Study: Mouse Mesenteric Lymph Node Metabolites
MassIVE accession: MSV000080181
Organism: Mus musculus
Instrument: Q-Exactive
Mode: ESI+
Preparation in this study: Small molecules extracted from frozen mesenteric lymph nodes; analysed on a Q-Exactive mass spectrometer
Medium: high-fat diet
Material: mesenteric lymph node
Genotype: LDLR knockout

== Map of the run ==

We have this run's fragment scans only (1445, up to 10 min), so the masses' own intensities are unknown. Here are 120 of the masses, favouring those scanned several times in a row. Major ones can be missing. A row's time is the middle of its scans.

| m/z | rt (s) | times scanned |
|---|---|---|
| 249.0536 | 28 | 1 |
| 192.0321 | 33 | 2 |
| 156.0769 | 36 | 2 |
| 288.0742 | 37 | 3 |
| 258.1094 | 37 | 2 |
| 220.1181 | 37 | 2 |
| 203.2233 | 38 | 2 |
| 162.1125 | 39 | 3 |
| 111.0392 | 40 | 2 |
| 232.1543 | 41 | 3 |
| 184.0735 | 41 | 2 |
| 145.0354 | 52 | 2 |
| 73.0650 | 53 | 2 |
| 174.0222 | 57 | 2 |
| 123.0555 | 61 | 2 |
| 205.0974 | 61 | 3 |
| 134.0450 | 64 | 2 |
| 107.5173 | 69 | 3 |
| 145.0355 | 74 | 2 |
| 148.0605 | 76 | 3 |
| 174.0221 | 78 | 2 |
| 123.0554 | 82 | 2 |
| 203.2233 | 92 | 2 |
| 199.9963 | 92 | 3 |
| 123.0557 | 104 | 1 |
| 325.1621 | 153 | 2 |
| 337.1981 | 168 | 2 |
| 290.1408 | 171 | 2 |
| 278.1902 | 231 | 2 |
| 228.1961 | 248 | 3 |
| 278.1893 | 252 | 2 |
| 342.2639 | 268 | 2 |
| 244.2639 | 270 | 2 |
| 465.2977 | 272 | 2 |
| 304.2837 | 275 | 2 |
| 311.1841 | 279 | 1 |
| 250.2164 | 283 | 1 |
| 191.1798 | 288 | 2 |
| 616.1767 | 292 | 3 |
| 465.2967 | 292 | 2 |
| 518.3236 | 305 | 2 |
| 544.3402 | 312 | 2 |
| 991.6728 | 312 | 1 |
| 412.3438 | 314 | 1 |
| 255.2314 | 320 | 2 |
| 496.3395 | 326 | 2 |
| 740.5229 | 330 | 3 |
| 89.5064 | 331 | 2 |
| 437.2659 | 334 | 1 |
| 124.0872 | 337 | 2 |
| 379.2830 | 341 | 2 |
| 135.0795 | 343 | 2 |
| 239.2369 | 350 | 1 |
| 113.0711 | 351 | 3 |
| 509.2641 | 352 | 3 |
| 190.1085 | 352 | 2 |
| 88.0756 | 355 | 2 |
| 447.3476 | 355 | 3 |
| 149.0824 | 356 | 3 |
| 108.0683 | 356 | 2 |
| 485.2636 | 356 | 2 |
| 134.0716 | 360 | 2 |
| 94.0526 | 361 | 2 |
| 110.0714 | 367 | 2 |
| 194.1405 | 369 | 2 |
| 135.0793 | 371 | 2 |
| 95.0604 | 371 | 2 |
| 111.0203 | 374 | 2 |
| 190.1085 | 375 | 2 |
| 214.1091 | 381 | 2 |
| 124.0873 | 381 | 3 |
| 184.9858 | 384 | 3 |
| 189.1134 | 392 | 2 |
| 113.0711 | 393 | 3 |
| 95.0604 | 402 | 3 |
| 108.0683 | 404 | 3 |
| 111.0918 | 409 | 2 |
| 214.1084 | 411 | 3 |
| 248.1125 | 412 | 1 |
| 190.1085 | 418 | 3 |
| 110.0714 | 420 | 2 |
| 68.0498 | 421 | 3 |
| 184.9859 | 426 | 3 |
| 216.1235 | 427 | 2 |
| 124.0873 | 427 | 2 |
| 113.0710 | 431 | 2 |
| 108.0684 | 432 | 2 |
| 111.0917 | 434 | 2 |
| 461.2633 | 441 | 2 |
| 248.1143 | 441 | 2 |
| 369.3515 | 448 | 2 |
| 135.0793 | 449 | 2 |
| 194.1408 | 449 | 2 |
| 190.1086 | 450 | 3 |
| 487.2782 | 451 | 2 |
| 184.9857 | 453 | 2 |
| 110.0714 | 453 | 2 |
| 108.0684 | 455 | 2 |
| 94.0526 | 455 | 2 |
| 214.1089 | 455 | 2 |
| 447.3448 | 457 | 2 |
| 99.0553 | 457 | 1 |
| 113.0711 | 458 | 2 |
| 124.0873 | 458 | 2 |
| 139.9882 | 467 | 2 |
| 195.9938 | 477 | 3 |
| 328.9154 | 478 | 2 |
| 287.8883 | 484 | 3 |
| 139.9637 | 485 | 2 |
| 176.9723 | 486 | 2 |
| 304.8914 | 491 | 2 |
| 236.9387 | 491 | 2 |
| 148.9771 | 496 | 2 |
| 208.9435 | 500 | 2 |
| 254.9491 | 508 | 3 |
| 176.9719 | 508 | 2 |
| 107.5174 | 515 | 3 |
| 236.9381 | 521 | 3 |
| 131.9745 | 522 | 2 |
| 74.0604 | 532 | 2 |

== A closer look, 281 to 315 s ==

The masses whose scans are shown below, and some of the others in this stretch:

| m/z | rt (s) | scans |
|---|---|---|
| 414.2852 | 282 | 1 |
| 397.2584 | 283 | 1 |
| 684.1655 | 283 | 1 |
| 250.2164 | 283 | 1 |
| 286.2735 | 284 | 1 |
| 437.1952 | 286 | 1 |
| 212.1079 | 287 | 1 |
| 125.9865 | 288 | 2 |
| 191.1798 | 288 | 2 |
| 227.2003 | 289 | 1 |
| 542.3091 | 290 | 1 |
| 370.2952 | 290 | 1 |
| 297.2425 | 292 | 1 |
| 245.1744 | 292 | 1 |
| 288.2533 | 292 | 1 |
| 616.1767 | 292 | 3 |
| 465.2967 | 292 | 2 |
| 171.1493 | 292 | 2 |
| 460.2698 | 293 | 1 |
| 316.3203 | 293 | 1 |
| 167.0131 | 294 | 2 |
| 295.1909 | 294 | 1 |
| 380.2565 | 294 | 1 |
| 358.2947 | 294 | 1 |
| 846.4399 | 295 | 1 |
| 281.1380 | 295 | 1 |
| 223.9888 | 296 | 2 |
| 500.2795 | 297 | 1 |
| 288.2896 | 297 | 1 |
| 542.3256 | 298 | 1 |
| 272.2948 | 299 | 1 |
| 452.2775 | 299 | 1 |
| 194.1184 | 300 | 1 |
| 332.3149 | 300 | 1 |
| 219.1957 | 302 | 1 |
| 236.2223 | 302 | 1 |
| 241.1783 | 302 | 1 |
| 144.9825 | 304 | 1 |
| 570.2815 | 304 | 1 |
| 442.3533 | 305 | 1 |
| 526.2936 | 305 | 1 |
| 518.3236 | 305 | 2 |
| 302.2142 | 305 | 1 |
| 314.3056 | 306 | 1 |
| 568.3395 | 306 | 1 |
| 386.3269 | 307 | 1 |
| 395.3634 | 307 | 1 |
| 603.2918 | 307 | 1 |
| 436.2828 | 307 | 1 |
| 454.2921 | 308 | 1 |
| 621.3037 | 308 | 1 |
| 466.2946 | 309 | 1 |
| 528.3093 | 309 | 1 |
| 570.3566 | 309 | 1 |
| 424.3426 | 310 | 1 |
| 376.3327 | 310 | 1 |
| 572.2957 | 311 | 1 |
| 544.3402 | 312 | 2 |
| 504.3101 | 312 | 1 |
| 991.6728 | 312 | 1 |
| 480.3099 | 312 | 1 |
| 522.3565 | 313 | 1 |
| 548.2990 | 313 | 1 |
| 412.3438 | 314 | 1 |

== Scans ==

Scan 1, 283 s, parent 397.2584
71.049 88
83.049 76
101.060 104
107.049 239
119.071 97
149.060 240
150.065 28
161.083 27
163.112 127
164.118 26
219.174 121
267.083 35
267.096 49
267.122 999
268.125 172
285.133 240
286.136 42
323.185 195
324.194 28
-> Likely CC(C)(C)c1cc(CCC(=O)OCC(CO)(CO)CO)cc(C(C)(C)C)c1O (C22H36O6, [M+H]+). Class: Fatty Acyls.
Peak assignments: 323.185: C18H27O5+ (loss of C4H10O); 285.133: C14H21O6+; 267.122: C14H19O5+; 219.174: C15H23O+; 163.112: C11H15O+; 149.060: C9H9O2+; 119.071: C5H11O3+; 107.049: C7H7O+ hydroxybenzyl; 101.060: C5H9O2+; 83.049: C5H7O+; 71.049: C4H7O+
Possible structures for C22H36O6 [M+H]+ (probability): CC(C)(C)c1cc(CCC(=O)OCC(CO)(CO)CO)cc(C(C)(C)C)c1O 71%; CC(C)(C)c1cc(CCC(=O)C(O)C(CO)(CO)CO)cc(C(C)(C)C)c1O 3%; not listed 26%

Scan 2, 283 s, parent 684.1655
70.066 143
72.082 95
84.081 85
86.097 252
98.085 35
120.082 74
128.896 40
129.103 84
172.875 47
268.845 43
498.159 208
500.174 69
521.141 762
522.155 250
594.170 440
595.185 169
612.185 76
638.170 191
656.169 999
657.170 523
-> Mass differences fit CO to 656.169. Low-mass fragments fit 129.103 C6H13N2O+, 120.082 C8H10N+, 86.097 C5H12N+, 84.081 C5H10N+, 72.082 C4H10N+, 70.066 C4H8N+.

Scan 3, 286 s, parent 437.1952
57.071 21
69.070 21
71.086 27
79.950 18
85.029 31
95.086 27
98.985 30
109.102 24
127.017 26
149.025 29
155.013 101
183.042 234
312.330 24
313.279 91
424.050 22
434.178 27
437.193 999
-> Ion formula probably C24H30NaO6+. A better scan would help confirm this.
Peak assignments: 437.193: C24H30NaO6+ precursor; 183.042: C10H8NaO2+; 149.025: C8H5O3+; 127.017: C7H4NaO+; 109.102: C8H13+; 95.086: C7H11+; 85.029: C4H5O2+; 71.086: C5H11+; 69.070: C5H9+; 57.071: C4H9+

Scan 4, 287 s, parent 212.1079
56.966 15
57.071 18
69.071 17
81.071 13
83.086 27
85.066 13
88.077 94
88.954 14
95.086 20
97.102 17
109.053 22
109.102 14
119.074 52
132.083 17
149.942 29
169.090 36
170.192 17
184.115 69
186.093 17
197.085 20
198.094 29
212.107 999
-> Low-mass fragments fit 88.077 C4H10NO+, 57.071 C4H9+.

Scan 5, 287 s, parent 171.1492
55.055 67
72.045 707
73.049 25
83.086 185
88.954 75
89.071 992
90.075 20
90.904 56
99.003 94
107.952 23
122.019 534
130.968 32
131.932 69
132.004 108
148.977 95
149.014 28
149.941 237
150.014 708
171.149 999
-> Tentatively 3-Cyclohexyl-1,1-dimethylurea, CN(C)C(=O)NC1CCCCC1 (C9H18N2O, [M+H]+). A better scan would help confirm this.
Peak assignments: 171.149: C9H19N2O+ precursor; 89.071: C3H9N2O+ (loss of C6H10); 83.086: C6H11+ (loss of C3H8N2O); 72.045: C3H6NO+ (loss of C6H13N); 55.055: C4H7+
Possible structures for C9H18N2O [M+H]+ (probability): 3-Cyclohexyl-1,1-dimethylurea, CN(C)C(=O)NC1CCCCC1 58%; not listed 42%

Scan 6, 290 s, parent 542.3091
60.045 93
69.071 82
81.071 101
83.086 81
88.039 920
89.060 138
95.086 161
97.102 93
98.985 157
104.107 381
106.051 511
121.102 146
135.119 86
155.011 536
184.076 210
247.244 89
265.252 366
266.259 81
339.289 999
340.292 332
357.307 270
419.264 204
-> Tentatively the lipid LPS 18:0;O (C24H48NO10P, [M+H]+).
Peak assignments: 339.289: C21H39O3+; 265.252: C18H33O+; 247.244: C18H31+; 184.076: C12H10NO+; 155.011: C3H8O5P+; 121.102: C9H13+; 104.107: C5H14NO+; 98.985: H4O4P+; 97.102: C7H13+; 95.086: C7H11+; 89.060: C4H9O2+; 88.039: C3H6NO2+; 83.086: C6H11+; 81.071: C6H9+; 69.071: C5H9+; 60.045: C2H6NO+

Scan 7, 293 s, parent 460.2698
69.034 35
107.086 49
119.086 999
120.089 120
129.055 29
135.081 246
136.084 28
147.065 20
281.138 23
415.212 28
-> Low-mass fragments fit 119.086 C9H11+. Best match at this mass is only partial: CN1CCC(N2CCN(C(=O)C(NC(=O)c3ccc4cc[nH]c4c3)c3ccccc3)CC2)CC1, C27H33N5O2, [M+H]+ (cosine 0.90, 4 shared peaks).

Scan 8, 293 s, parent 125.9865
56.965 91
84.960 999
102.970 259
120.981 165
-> Likely calcium adduct ion: CaC3H4NO2+.

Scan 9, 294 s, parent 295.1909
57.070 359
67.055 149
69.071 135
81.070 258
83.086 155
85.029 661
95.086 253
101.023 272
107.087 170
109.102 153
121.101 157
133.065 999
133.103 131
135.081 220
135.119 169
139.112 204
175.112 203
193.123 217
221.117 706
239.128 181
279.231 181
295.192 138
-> Ion formula C17H27O4+; adduct and structure open. A better scan would help confirm this.
Peak assignments: 295.192: C17H27O4+ precursor; 239.128: C13H19O4+ (loss of C4H8); 221.117: C13H17O3+ (loss of C4H10O); 193.123: C12H17O2+; 175.112: C12H15O+; 139.112: C9H15O+; 135.081: C9H11O+; 133.065: C9H9O+; 121.101: C9H13+; 109.102: C8H13+; 101.023: C4H5O3+; 95.086: C7H11+; 85.029: C4H5O2+; 83.086: C6H11+; 81.070: C6H9+; 69.071: C5H9+; 67.055: C5H7+; 57.070: C4H9+

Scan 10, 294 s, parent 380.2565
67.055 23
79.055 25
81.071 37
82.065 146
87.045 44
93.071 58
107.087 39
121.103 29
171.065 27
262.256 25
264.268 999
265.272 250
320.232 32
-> Probably SPBP 18:1;O2, C18H38NO5P, as [M+H]+.

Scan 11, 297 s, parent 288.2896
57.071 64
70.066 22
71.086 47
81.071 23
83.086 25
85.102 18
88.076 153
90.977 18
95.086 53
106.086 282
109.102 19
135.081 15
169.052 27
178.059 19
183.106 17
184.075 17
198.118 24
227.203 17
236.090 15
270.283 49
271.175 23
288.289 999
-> Likely formula C17H37NO2 ([M+H]+, ion C17H38NO2+).
Peak assignments: 288.289: C17H38NO2+ precursor; 109.102: C8H13+; 106.086: C4H12NO2+; 95.086: C7H11+; 88.076: C4H10NO+; 85.102: C6H13+; 83.086: C6H11+; 81.071: C6H9+; 71.086: C5H11+; 70.066: C4H8N+; 57.071: C4H9+
Possible structures for C17H34O2 [M+NH4]+ (probability): Methyl hexadecanoate, CCCCCCCCCCCCCCCC(=O)OC 13%; FA 17:0, CCCCCCCCCCCCCCCCC(=O)O 6%; not listed 81%

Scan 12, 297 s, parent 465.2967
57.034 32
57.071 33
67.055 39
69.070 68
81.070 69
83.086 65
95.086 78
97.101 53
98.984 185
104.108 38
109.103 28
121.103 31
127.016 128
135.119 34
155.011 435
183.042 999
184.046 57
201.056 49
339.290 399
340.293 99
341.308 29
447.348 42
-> [M+H]+ of C23H45O7P; a weak lead is CCCCCCCCC=CCCCCCCCC(=O)OCC(O)COP(=O)(O)OCC or something close to it. Class: Glycerophospholipids.
Peak assignments: 339.290: C21H39O3+; 183.042: C5H12O5P+; 155.011: C3H8O5P+; 127.016: C2H8O4P+; 98.984: H4O4P+; 97.101: C7H13+; 95.086: C7H11+; 83.086: C6H11+; 81.070: C6H9+; 69.070: C5H9+
Possible structures for C23H45O7P [M+H]+ (probability): CCCCCCCCC=CCCCCCCCC(=O)OCC(O)COP(=O)(O)OCC 32%; CCCCCCCCC=CCCCCCCCC(=O)OCC(O)COP(=O)(OC)OC 10%; not listed 58%

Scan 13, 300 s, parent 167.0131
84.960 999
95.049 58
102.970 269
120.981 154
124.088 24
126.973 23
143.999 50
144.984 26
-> Likely inorganic or metal-containing ion.

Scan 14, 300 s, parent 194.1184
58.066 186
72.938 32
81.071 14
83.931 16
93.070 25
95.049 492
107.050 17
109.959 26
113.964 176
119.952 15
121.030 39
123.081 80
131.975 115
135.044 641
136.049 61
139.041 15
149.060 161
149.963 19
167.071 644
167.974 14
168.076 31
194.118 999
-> Likely formula C11H15NO2 ([M+H]+, ion C11H16NO2+).
Peak assignments: 194.118: C11H16NO2+ precursor; 149.060: C9H9O2+ (loss of C2H7N); 135.044: C8H7O2+ (loss of C3H9N); 123.081: C8H11O+ (loss of C3H5NO); 95.049: C6H7O+ (loss of C5H9NO); 58.066: C3H8N+

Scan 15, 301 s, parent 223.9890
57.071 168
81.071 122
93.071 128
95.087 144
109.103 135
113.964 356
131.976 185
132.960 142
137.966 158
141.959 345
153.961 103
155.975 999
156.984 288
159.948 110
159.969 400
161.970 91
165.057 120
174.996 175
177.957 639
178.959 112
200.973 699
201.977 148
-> Likely inorganic or metal-containing ion.

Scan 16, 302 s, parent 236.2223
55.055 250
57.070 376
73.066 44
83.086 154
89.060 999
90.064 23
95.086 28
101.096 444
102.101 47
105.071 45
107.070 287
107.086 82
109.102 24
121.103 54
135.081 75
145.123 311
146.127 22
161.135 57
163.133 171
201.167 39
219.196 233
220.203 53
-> Likely 1-[2-(2-butoxyethoxy)ethoxy]butane, CCCCOCCOCCOCCCC (C12H26O3, [M+NH4]+). Class: Organooxygen compounds.
Peak assignments: 219.196: C12H27O3+ (loss of NH3); 163.133: C8H19O3+ (loss of C4H11N); 107.086: C8H11+; 107.070: C4H11O3+; 101.096: C6H13O+; 83.086: C6H11+; 73.066: C4H9O+; 57.070: C4H9+; 55.055: C4H7+
Possible structures for C12H26O3 [M+NH4]+ (probability): 1-[2-(2-butoxyethoxy)ethoxy]butane, CCCCOCCOCCOCCCC 76%; not listed 24%

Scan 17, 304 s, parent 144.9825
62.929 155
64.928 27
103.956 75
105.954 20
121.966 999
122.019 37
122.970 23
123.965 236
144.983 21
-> Likely inorganic or metal-containing ion.

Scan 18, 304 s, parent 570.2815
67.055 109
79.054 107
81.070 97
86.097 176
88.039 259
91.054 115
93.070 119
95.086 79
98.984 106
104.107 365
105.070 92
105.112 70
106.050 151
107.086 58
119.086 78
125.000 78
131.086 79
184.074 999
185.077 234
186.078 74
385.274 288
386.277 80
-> Tentatively the lipid LPS 22:6 (C28H44NO9P, [M+H]+). A better scan would help confirm this.
Peak assignments: 184.074: C5H15NO4P+; 131.086: C10H11+; 125.000: C2H6O4P+; 119.086: C9H11+; 107.086: C8H11+; 106.050: C3H8NO3+; 105.070: C8H9+; 104.107: C5H14NO+; 98.984: H4O4P+; 95.086: C7H11+; 93.070: C7H9+; 91.054: C7H7+; 88.039: C3H6NO2+; 86.097: C5H12N+; 81.070: C6H9+; 79.054: C6H7+; 67.055: C5H7+

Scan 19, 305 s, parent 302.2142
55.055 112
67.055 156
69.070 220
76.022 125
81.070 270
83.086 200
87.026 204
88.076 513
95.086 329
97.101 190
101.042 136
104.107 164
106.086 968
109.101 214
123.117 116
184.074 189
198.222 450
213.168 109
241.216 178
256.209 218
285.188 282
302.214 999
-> Likely formula C16H31NO2S ([M+H]+, ion C16H32NO2S+). Class: Carboxylic acids and derivatives.
Peak assignments: 302.214: C16H32NO2S+ precursor; 285.188: C16H29O2S+ (loss of NH3); 256.209: C15H30NS+ (loss of CH2O2); 241.216: C15H29O2+ (loss of CH3NS); 213.168: C13H25S+ (loss of C3H7NO2); 198.222: C13H28N+; 123.117: C9H15+; 109.101: C8H13+; 106.086: C4H12NO2+; 104.107: C5H14NO+; 101.042: C5H9S+; 97.101: C7H13+; 95.086: C7H11+; 88.076: C4H10NO+; 87.026: C4H7S+; 83.086: C6H11+; 81.070: C6H9+; 76.022: C2H6NS+; 69.070: C5H9+; 67.055: C5H7+; 55.055: C4H7+
Possible structures for C16H31NO2S [M+H]+ (probability): 2-dodecyl-1,3-thiazolidine-4-carboxylic acid, CCCCCCCCCCCCC1NC(C(=O)O)CS1 45%; not listed 55%

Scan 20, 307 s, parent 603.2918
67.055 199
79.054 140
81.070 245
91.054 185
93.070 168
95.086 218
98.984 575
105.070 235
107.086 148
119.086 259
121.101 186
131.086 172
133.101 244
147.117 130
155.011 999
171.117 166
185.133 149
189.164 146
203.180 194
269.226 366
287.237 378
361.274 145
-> Ion formula probably C29H48O11P+.
Peak assignments: 361.274: C23H37O3+; 287.237: C20H31O+; 269.226: C20H29+; 203.180: C15H23+; 189.164: C14H21+; 185.133: C14H17+; 171.117: C13H15+; 155.011: C3H8O5P+; 147.117: C11H15+; 133.101: C10H13+; 131.086: C10H11+; 121.101: C9H13+; 119.086: C9H11+; 107.086: C8H11+; 105.070: C8H9+; 98.984: H4O4P+; 95.086: C7H11+; 93.070: C7H9+; 91.054: C7H7+; 81.070: C6H9+; 79.054: C6H7+; 67.055: C5H7+

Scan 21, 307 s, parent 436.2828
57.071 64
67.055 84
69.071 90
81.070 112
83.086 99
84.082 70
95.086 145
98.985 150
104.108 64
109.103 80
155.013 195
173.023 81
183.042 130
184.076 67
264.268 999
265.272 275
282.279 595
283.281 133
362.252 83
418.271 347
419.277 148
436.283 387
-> Tentatively the lipid LPE O-16:2 (C21H42NO6P, [M+H]+).
Peak assignments: 436.283: C21H43NO6P+ precursor; 418.271: C21H41NO5P+ (loss of H2O); 282.279: C18H36NO+; 264.268: C18H34N+; 184.076: C12H10NO+; 183.042: C5H12O5P+; 104.108: C5H14NO+; 98.985: H4O4P+; 95.086: C7H11+; 84.082: C5H10N+; 83.086: C6H11+; 81.070: C6H9+; 69.071: C5H9+; 67.055: C5H7+; 57.071: C4H9+

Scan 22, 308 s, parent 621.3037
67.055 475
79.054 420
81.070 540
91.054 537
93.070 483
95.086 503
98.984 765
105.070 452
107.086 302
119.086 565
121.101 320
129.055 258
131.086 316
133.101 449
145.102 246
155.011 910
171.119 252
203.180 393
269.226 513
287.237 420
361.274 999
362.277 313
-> Tentatively the lipid LPI 20:4 (C29H49O12P, [M+H]+).
Peak assignments: 361.274: C23H37O3+; 287.237: C20H31O+; 269.226: C20H29+; 203.180: C15H23+; 155.011: C3H8O5P+; 145.102: C11H13+; 133.101: C10H13+; 131.086: C10H11+; 129.055: C6H9O3+; 121.101: C9H13+; 119.086: C9H11+; 107.086: C8H11+; 105.070: C8H9+; 98.984: H4O4P+; 95.086: C7H11+; 93.070: C7H9+; 91.054: C7H7+; 81.070: C6H9+; 79.054: C6H7+; 67.055: C5H7+

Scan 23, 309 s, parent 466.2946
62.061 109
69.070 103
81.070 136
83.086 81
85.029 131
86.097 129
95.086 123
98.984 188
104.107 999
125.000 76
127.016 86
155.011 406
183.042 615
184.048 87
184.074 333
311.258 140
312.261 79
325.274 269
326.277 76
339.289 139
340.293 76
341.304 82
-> Ion formula probably C22H45NO7P+. Class: Glycerophospholipids.
Peak assignments: 341.304: C21H41O3+; 339.289: C21H39O3+; 325.274: C20H37O3+; 311.258: C19H35O3+; 184.074: C5H15NO4P+; 183.042: C5H12O5P+; 155.011: C3H8O5P+; 127.016: C2H8O4P+; 125.000: C2H6O4P+; 104.107: C5H14NO+; 98.984: H4O4P+; 95.086: C7H11+; 86.097: C5H12N+; 85.029: C4H5O2+; 83.086: C6H11+; 81.070: C6H9+; 69.070: C5H9+; 62.061: C2H8NO+

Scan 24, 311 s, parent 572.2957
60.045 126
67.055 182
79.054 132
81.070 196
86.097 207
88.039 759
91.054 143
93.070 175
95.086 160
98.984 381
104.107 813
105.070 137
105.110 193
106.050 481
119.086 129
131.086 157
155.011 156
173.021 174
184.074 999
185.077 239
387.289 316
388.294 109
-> Probably LPS 22:5, C28H46NO9P, as [M+H]+.
Peak assignments: 387.289: C25H39O3+; 184.074: C5H15NO4P+; 173.021: C3H10O6P+; 155.011: C3H8O5P+; 131.086: C10H11+; 119.086: C9H11+; 106.050: C3H8NO3+; 105.070: C8H9+; 104.107: C5H14NO+; 98.984: H4O4P+; 95.086: C7H11+; 93.070: C7H9+; 91.054: C7H7+; 88.039: C3H6NO2+; 86.097: C5H12N+; 81.070: C6H9+; 79.054: C6H7+; 67.055: C5H7+; 60.045: C2H6NO+

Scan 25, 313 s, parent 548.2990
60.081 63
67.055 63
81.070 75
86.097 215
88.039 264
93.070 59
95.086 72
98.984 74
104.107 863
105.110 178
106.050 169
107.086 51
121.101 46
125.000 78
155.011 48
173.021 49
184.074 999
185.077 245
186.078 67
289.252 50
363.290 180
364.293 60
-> Tentatively the lipid LPS 20:3 (C26H46NO9P, [M+H]+).
Peak assignments: 363.290: C23H39O3+; 289.252: C20H33O+; 184.074: C5H15NO4P+; 173.021: C3H10O6P+; 155.011: C3H8O5P+; 125.000: C2H6O4P+; 121.101: C9H13+; 107.086: C8H11+; 106.050: C3H8NO3+; 104.107: C5H14NO+; 98.984: H4O4P+; 95.086: C7H11+; 93.070: C7H9+; 88.039: C3H6NO2+; 86.097: C5H12N+; 81.070: C6H9+; 67.055: C5H7+; 60.081: C3H10N+

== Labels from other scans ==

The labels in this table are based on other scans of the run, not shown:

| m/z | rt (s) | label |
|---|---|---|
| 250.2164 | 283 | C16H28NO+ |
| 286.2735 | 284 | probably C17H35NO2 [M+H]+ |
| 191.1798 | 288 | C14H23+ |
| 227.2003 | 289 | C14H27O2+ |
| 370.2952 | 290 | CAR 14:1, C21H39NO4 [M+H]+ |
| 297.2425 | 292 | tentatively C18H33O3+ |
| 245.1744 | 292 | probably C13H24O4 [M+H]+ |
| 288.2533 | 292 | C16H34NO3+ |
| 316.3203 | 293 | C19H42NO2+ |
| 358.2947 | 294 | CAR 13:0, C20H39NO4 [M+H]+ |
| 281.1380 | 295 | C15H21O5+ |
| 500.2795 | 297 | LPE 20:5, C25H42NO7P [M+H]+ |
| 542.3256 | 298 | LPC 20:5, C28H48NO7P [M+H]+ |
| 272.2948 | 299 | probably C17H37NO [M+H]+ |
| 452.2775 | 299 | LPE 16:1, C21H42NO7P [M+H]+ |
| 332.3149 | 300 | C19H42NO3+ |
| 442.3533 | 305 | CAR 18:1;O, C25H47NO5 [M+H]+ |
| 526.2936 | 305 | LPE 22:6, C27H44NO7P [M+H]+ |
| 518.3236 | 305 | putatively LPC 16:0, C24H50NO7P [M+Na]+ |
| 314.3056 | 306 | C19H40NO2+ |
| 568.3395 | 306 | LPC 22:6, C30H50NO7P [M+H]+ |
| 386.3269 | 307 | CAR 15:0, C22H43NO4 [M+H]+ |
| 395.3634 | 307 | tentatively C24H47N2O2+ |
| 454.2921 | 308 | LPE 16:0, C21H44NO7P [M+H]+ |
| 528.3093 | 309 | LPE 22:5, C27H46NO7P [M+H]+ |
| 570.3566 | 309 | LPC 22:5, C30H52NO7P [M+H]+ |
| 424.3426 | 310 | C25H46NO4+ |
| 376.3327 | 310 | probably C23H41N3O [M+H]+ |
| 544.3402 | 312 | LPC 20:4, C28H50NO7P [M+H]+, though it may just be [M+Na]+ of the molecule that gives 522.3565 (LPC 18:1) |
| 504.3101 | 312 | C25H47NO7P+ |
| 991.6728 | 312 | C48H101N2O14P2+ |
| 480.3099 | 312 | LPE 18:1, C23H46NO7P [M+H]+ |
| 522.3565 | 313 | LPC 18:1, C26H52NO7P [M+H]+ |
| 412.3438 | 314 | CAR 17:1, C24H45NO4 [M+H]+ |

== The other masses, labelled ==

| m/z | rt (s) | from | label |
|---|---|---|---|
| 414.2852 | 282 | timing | probably [M+NH4]+ of the molecule that gives 397.2584 (C22H36O6), usually a lab contaminant |
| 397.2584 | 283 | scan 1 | likely CC(C)(C)c1cc(CCC(=O)OCC(CO)(CO)CO)cc(C(C)(C)C)c1O, C22H36O6 [M+H]+, usually a lab contaminant |
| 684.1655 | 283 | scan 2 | unknown |
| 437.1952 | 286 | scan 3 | tentatively C24H30NaO6+ |
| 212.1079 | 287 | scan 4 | unknown |
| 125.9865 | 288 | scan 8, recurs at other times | probably a calcium adduct ion (perhaps background, or a peak's tail) |
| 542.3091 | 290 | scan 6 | tentatively LPS 18:0;O, C24H48NO10P [M+H]+ |
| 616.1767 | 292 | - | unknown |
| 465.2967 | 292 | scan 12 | tentatively CCCCCCCCC=CCCCCCCCC(=O)OCC(O)COP(=O)(O)OCC or an isomer, C23H45O7P [M+H]+ |
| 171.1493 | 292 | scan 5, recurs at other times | tentatively 3-Cyclohexyl-1,1-dimethylurea, C9H18N2O [M+H]+ (perhaps background, or a peak's tail) |
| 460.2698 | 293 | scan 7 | unknown |
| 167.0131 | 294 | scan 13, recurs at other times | probably an inorganic or metal-containing ion (perhaps background, or a peak's tail) |
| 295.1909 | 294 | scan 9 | probably C17H27O4+ |
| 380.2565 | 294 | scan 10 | likely SPBP 18:1;O2, C18H38NO5P [M+H]+ |
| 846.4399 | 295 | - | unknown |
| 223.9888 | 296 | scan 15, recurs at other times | probably an inorganic or metal-containing ion (perhaps background, or a peak's tail) |
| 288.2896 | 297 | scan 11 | probably C17H37NO2 [M+H]+ |
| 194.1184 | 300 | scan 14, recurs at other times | probably C11H15NO2 [M+H]+ (perhaps background, or a peak's tail) |
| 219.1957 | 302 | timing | probably [M+H]+ of the molecule that gives 236.2223 (likely 1-[2-(2-butoxyethoxy)ethoxy]butane), usually a lab contaminant |
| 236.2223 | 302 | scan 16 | likely 1-[2-(2-butoxyethoxy)ethoxy]butane, C12H26O3 [M+NH4]+, usually a lab contaminant |
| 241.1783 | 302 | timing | probably [M+Na]+ of the molecule that gives 236.2223 (likely 1-[2-(2-butoxyethoxy)ethoxy]butane), usually a lab contaminant |
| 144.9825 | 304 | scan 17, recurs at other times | probably an inorganic or metal-containing ion (perhaps background, or a peak's tail) |
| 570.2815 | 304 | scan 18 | tentatively LPS 22:6, C28H44NO9P [M+H]+ |
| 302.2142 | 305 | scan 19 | probably C16H31NO2S [M+H]+ |
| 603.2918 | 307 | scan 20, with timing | probably [M+H-H2O]+ of the molecule that gives 621.3037 (tentatively LPI 20:4) |
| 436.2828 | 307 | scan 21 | tentatively LPE O-16:2, C21H42NO6P [M+H]+ |
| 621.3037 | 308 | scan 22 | tentatively LPI 20:4, C29H49O12P [M+H]+ |
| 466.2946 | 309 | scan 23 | tentatively C22H45NO7P+ |
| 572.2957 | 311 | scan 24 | likely LPS 22:5, C28H46NO9P [M+H]+ |
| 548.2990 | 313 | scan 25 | tentatively LPS 20:3, C26H46NO9P [M+H]+ |

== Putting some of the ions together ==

- At 283 s, 2 masses probably come from one molecule, likely CC(C)(C)c1cc(CCC(=O)OCC(CO)(CO)CO)cc(C(C)(C)C)c1O (C22H36O6), usually a lab contaminant: 397.2584 [M+H]+ and 414.2852 [M+NH4]+.
- At 302 s, 3 masses probably come from one molecule, likely 1-[2-(2-butoxyethoxy)ethoxy]butane (C12H26O3), usually a lab contaminant: 236.2223 [M+NH4]+, 219.1957 [M+H]+ and 241.1783 [M+Na]+.
- At 308 s, 2 masses probably come from one molecule, tentatively LPI 20:4 (C29H49O12P): 621.3037 [M+H]+ and 603.2918 [M+H-H2O]+.